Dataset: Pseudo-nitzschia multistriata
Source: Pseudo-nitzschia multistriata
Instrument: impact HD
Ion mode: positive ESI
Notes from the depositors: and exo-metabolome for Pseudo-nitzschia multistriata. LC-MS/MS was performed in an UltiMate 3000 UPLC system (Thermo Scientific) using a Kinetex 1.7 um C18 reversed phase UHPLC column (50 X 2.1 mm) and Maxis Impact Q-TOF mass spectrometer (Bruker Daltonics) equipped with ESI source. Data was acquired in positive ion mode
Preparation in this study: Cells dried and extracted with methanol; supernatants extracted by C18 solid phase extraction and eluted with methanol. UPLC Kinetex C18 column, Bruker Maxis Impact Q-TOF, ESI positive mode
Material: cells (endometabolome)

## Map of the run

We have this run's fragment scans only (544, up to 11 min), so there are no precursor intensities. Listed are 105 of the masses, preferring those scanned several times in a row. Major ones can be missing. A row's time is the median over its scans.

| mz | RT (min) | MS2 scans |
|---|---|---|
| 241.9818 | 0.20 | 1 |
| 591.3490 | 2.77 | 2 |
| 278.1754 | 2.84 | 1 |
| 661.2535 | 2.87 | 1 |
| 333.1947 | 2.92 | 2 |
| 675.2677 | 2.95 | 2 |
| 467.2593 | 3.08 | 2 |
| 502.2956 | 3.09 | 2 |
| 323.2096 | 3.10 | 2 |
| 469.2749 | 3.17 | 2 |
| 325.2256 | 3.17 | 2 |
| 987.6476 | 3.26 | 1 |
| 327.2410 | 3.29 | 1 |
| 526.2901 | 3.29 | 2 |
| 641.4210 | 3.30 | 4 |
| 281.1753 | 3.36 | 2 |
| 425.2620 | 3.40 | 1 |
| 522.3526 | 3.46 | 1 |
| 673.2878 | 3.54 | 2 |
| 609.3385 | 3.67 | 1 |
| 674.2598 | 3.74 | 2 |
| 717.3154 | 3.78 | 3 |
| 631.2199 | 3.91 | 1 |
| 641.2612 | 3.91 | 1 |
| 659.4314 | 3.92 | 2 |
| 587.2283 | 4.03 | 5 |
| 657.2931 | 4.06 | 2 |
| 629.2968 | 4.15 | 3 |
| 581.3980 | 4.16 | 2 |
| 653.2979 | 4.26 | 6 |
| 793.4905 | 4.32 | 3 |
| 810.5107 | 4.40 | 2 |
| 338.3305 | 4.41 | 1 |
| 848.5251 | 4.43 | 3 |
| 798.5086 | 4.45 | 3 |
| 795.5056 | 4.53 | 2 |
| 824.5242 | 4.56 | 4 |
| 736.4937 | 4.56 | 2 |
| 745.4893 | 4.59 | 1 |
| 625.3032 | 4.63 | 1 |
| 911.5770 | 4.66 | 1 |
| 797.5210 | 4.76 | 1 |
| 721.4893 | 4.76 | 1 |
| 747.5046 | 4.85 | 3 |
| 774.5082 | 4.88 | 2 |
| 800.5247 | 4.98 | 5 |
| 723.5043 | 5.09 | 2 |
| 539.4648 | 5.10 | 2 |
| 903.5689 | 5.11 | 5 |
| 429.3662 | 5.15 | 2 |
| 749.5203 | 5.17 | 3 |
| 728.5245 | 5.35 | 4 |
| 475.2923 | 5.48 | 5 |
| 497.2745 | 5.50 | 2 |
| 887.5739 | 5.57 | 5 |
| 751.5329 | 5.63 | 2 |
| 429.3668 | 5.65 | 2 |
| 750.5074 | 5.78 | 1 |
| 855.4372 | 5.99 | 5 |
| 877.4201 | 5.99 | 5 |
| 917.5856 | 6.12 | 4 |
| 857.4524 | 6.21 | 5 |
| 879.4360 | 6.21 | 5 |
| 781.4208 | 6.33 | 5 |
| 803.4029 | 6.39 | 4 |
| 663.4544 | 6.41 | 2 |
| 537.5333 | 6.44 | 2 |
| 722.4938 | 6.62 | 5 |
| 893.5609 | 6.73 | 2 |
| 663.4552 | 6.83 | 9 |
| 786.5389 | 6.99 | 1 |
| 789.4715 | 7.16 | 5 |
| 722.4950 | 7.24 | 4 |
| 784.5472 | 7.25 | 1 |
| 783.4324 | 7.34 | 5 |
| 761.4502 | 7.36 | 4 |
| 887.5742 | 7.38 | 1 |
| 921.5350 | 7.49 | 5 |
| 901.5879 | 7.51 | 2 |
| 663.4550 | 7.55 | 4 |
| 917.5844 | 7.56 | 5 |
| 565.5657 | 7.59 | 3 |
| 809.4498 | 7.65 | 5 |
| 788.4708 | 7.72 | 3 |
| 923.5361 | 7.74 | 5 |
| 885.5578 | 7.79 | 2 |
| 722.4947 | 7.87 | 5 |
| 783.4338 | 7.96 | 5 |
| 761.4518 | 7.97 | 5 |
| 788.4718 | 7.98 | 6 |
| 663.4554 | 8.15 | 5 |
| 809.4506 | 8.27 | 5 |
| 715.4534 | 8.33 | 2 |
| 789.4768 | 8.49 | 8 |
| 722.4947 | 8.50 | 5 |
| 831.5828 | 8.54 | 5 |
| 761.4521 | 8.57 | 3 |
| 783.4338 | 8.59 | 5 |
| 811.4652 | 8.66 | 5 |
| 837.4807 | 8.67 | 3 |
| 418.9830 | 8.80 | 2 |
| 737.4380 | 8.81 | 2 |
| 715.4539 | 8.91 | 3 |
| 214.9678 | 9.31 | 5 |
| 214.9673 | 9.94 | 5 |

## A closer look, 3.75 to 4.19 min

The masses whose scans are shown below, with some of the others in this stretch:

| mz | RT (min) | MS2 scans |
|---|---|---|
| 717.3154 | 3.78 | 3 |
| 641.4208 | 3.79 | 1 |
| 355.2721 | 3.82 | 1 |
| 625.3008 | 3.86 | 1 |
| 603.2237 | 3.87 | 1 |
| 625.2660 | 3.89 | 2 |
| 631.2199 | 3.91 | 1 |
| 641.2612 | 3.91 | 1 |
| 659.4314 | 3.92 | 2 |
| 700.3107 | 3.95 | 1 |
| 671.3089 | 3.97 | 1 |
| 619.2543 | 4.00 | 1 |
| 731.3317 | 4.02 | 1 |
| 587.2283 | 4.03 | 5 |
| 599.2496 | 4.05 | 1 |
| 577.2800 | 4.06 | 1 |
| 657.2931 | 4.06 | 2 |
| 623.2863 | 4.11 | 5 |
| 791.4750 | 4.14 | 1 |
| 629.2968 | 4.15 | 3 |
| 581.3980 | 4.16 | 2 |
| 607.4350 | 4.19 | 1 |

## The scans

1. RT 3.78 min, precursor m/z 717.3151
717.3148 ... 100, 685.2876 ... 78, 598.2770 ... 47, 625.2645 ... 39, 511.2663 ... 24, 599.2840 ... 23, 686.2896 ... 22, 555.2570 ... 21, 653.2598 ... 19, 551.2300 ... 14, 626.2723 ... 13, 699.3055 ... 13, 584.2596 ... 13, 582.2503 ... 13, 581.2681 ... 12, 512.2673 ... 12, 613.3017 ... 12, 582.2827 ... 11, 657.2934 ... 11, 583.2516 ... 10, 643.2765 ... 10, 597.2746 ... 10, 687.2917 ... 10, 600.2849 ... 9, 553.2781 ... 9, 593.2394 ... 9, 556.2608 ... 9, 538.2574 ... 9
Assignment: Neutral losses: CH4O to 685.2876, C2H4O2 to 657.2934.

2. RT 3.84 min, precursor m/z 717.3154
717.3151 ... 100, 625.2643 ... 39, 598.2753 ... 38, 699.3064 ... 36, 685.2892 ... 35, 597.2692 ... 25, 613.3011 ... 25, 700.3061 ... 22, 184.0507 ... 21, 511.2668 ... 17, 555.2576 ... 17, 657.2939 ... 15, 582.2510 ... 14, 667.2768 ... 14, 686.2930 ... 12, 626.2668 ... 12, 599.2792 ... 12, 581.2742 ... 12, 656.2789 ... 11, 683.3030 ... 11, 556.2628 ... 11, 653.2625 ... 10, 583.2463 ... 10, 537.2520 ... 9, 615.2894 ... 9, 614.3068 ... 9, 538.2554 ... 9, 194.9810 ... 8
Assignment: Neutral losses: CH4O to 685.2892, C2H4O2 to 657.2939, C6H12O6 to 537.2520.

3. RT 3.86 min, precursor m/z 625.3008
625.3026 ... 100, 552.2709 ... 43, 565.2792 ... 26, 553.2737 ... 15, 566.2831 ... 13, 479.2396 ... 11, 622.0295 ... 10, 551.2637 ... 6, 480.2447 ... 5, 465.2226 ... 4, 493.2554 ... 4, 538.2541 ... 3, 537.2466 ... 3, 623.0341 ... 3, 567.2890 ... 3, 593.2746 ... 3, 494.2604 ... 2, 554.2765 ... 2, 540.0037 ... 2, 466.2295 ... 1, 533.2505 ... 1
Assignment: Neutral losses: C2H4O2 to 565.2792. C36H41N4O6+; most likely C36H40N4O6 as [M+H]+. No structure assigned.

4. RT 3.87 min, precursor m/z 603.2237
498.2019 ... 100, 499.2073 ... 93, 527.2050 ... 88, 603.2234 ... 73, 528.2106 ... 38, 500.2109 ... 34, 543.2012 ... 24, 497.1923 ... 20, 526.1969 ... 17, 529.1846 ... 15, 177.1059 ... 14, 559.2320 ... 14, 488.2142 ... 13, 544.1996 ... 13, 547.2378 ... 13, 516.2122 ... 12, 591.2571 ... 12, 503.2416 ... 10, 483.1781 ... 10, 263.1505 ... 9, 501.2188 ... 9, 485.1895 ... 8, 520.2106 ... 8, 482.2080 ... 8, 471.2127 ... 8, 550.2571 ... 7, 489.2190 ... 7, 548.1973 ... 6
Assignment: Neutral losses: CO2 to 559.2320, C2H4O2 to 543.2012.

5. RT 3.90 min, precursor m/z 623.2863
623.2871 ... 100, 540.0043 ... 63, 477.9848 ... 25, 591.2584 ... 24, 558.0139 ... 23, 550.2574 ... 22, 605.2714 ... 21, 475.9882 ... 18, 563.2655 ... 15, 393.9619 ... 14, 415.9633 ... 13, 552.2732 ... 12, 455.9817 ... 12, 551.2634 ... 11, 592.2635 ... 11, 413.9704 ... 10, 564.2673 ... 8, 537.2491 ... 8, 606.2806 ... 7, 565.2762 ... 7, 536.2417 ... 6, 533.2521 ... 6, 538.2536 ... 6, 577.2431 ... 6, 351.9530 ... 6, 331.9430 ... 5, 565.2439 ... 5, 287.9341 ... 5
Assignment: Neutral losses: CH4O to 591.2584, C2H4O2 to 563.2655.

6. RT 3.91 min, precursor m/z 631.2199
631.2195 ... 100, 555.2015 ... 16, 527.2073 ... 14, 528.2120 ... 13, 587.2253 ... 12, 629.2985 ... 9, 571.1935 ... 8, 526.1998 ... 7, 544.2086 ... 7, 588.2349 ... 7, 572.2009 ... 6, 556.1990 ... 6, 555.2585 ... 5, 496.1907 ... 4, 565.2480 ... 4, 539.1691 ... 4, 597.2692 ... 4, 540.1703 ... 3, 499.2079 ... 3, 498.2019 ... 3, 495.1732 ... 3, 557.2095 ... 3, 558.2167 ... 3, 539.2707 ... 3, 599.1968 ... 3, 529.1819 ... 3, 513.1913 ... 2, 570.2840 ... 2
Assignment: C36H31N4O7+; most likely C36H30N4O7 as [M+H]+. No structure assigned.

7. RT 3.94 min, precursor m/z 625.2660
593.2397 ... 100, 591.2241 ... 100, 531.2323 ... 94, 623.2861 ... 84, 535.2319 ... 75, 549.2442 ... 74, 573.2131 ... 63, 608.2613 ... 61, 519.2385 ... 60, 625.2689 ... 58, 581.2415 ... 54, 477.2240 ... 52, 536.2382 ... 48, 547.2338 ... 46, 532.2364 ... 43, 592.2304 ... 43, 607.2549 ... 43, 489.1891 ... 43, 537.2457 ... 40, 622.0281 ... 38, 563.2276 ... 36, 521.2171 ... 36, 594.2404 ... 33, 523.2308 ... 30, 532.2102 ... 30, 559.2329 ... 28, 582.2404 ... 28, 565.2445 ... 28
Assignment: Neutral losses: H2O to 607.2549, CH4O to 593.2397, C2H4O2 to 565.2445. Assigned ions: 607.2549 C35H35N4O6+, 593.2397 C34H33N4O6+, 591.2241 C34H31N4O6+, 573.2131 C34H29N4O5+, 547.2338 C33H31N4O4+, 536.2382 C29H34N3O7+. C35H37N4O7+; most likely C35H36N4O7 as [M+H]+. No structure assigned. Likely class: Tetrapyrroles and derivatives.

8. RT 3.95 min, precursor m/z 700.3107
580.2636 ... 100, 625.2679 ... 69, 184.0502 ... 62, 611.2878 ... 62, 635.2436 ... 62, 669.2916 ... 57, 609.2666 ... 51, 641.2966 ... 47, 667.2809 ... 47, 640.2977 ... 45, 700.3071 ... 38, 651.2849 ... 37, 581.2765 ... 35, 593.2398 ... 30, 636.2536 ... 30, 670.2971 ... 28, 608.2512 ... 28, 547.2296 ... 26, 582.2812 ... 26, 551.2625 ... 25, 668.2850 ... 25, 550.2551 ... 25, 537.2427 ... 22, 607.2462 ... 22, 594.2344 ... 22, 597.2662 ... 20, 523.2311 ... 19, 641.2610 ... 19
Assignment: No annotation.

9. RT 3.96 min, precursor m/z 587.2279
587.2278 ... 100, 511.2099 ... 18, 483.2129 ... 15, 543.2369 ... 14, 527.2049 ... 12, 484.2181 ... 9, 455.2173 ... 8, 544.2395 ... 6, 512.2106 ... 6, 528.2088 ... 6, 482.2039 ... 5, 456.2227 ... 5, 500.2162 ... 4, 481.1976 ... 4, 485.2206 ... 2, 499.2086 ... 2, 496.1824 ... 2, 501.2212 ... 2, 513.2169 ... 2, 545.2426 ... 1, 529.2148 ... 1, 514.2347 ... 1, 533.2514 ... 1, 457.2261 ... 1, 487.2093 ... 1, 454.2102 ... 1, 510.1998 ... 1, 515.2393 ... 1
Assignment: Neutral losses: CO2 to 543.2369, C2H4O2 to 527.2049. Candidate ion formulas, none certain: C26H39N2O11S+ 0.47.

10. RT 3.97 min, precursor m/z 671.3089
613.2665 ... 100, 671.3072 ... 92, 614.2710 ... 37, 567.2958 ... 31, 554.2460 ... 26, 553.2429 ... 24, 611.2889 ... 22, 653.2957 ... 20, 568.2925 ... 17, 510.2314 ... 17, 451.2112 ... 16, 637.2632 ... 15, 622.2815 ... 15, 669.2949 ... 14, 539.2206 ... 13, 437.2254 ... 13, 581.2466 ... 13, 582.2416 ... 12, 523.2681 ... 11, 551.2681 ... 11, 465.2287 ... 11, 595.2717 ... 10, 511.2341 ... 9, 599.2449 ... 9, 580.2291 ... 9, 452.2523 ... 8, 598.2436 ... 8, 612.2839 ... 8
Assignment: Neutral losses: H2O to 653.2957. Tentative composition C37H43N4O8+. A better scan would help confirm this.

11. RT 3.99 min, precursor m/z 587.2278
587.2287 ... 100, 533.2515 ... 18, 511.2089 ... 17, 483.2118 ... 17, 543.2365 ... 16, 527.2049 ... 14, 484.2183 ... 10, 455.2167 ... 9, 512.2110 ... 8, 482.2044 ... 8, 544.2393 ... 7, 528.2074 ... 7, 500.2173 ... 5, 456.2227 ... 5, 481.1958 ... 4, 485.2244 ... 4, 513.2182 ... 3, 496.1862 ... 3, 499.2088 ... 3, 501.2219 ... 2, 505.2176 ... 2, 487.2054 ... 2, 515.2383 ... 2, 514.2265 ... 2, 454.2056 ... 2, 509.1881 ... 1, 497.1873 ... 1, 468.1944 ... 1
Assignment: Neutral losses: CO2 to 543.2365, C2H4O2 to 527.2049.

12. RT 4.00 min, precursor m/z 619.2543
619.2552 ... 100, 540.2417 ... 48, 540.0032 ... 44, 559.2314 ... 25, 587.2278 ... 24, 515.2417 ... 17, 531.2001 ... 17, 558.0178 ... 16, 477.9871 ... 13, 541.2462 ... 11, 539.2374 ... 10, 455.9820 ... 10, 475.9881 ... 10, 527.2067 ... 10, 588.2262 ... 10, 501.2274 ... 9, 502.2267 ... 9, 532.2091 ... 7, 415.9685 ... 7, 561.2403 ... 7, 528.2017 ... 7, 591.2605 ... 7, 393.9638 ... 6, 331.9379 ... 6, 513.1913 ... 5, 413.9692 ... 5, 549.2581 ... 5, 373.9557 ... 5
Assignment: Neutral losses: CH4O to 587.2278, C2H4O2 to 559.2314.

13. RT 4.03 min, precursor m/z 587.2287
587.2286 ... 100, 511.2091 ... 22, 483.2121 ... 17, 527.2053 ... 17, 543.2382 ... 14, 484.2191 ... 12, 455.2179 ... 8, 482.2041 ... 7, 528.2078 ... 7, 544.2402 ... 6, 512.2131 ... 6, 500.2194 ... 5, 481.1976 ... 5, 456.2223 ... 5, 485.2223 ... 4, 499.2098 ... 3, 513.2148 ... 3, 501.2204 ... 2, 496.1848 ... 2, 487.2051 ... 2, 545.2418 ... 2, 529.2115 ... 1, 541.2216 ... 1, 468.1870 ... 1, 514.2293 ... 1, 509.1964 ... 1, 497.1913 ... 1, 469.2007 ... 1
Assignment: Neutral losses: CO2 to 543.2382, C2H4O2 to 527.2053. Candidate ion formulas, none certain: C26H39N2O11S+ 0.17.

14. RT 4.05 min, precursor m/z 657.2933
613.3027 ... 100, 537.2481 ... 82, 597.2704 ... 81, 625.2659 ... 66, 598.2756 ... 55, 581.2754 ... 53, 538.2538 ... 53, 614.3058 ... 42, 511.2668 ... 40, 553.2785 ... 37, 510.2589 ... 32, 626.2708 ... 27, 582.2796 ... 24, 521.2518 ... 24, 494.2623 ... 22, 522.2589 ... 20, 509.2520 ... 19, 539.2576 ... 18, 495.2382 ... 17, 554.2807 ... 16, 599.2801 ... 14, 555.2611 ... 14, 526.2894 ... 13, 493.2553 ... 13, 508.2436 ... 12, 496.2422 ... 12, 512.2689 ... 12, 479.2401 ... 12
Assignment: Neutral losses: CH4O to 625.2659, CO2 to 613.3027, C2H4O2 to 597.2704, C6H10O5 to 495.2382. Tentative composition C36H41N4O8+. This ion alone may not settle the call.

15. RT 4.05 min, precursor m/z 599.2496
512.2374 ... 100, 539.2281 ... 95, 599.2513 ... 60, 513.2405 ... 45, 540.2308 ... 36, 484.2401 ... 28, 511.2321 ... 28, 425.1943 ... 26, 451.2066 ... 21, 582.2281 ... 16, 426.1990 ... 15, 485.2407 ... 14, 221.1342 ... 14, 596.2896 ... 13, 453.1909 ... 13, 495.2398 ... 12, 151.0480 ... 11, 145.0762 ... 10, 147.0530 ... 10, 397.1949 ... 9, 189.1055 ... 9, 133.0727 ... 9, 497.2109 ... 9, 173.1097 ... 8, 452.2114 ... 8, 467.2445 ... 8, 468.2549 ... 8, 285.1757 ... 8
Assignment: Neutral losses: C2H4O2 to 539.2281, C6H10O4 to 453.1909. Low-mass fragments fit 145.0762 C9H9N2+.

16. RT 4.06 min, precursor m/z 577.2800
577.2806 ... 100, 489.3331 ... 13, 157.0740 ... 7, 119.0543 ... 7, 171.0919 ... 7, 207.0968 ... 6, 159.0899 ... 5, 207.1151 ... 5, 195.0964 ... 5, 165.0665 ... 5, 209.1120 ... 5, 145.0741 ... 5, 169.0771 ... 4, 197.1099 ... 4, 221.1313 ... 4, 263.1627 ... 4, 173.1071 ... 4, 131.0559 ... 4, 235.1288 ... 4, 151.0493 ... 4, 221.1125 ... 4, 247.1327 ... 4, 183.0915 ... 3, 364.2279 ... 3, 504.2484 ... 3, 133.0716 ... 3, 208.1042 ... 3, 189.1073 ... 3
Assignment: Low-mass fragments fit 173.1071 C11H13N2+, 171.0919 C11H11N2+.

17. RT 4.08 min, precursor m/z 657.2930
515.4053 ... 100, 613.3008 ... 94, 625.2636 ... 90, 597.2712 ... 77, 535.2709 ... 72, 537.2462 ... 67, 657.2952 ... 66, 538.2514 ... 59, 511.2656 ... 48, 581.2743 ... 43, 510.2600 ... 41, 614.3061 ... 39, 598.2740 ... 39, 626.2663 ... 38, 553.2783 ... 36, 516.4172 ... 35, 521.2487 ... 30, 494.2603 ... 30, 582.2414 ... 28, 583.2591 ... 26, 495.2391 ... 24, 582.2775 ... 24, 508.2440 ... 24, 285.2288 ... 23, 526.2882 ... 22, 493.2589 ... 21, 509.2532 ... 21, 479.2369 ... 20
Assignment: Neutral losses: CO2 to 613.3008, C2H4O2 to 597.2712, C6H10O5 to 495.2391. Tentative composition C36H41N4O8+. This ion alone may not settle the call.

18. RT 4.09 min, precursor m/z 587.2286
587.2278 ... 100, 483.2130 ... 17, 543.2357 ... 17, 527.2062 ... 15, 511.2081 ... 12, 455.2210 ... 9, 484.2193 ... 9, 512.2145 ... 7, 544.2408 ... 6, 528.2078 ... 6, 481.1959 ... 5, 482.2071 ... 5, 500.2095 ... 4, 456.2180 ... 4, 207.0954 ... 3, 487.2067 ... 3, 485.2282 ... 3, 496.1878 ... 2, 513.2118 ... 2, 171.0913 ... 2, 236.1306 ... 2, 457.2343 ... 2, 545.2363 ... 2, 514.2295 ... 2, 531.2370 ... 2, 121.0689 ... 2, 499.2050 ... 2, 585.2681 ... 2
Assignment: Neutral losses: C2H4O2 to 527.2062. Low-mass fragments fit 171.0913 C11H11N2+. Candidate ion formulas, none certain: C26H39N2O11S+ 0.16.

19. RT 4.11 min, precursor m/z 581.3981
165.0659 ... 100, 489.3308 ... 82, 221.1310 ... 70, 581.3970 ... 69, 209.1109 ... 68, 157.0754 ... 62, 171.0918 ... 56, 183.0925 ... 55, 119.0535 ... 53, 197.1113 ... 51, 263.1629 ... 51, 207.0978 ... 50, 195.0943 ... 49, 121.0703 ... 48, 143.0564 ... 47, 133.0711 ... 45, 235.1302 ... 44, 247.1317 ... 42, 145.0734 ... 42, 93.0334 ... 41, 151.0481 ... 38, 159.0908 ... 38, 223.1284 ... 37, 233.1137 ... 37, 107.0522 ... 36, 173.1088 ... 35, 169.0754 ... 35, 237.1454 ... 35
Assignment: Low-mass fragments fit 171.0918 C11H11N2+, 93.0334 C6H5O+.

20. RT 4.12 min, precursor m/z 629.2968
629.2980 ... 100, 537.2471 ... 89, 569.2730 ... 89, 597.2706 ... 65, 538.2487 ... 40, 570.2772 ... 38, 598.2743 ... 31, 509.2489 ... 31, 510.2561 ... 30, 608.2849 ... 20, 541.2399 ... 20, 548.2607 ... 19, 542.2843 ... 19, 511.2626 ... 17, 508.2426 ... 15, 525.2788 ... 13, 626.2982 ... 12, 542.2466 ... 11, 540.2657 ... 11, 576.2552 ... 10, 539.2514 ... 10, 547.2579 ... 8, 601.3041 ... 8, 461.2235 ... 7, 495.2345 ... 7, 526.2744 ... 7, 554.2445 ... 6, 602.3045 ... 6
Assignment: Neutral losses: CH4O to 597.2706, C2H4O2 to 569.2730.

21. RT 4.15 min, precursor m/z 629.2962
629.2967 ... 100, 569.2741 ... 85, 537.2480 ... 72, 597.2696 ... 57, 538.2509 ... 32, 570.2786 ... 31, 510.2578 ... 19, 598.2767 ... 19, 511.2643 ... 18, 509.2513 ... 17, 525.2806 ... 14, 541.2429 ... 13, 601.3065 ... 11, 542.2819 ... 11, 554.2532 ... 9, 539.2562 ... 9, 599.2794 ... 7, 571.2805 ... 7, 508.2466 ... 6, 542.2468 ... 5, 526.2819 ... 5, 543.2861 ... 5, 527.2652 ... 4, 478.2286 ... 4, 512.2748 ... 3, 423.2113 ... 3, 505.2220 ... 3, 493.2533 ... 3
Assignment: Neutral losses: CH4O to 597.2696, C2H4O2 to 569.2741.

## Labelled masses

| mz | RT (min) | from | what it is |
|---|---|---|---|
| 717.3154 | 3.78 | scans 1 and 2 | unknown |
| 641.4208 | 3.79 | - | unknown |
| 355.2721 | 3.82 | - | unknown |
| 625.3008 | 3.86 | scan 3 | probably C36H40N4O6 [M+H]+ |
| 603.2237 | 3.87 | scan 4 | unknown |
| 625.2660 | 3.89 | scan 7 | probably C35H36N4O7 [M+H]+ |
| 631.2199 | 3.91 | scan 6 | probably C36H30N4O7 [M+H]+ |
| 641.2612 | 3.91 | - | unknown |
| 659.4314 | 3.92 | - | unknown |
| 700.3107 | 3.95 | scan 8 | unknown |
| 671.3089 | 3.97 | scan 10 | tentatively C37H43N4O8+ |
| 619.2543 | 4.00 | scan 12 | unknown |
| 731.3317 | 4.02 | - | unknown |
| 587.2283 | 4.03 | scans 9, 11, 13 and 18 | unknown |
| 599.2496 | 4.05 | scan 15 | unknown |
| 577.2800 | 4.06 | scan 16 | unknown |
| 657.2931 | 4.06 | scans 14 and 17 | tentatively C36H41N4O8+ |
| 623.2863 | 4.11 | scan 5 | unknown |
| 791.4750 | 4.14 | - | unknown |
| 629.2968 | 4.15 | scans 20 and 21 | unknown |
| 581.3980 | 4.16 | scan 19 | unknown |
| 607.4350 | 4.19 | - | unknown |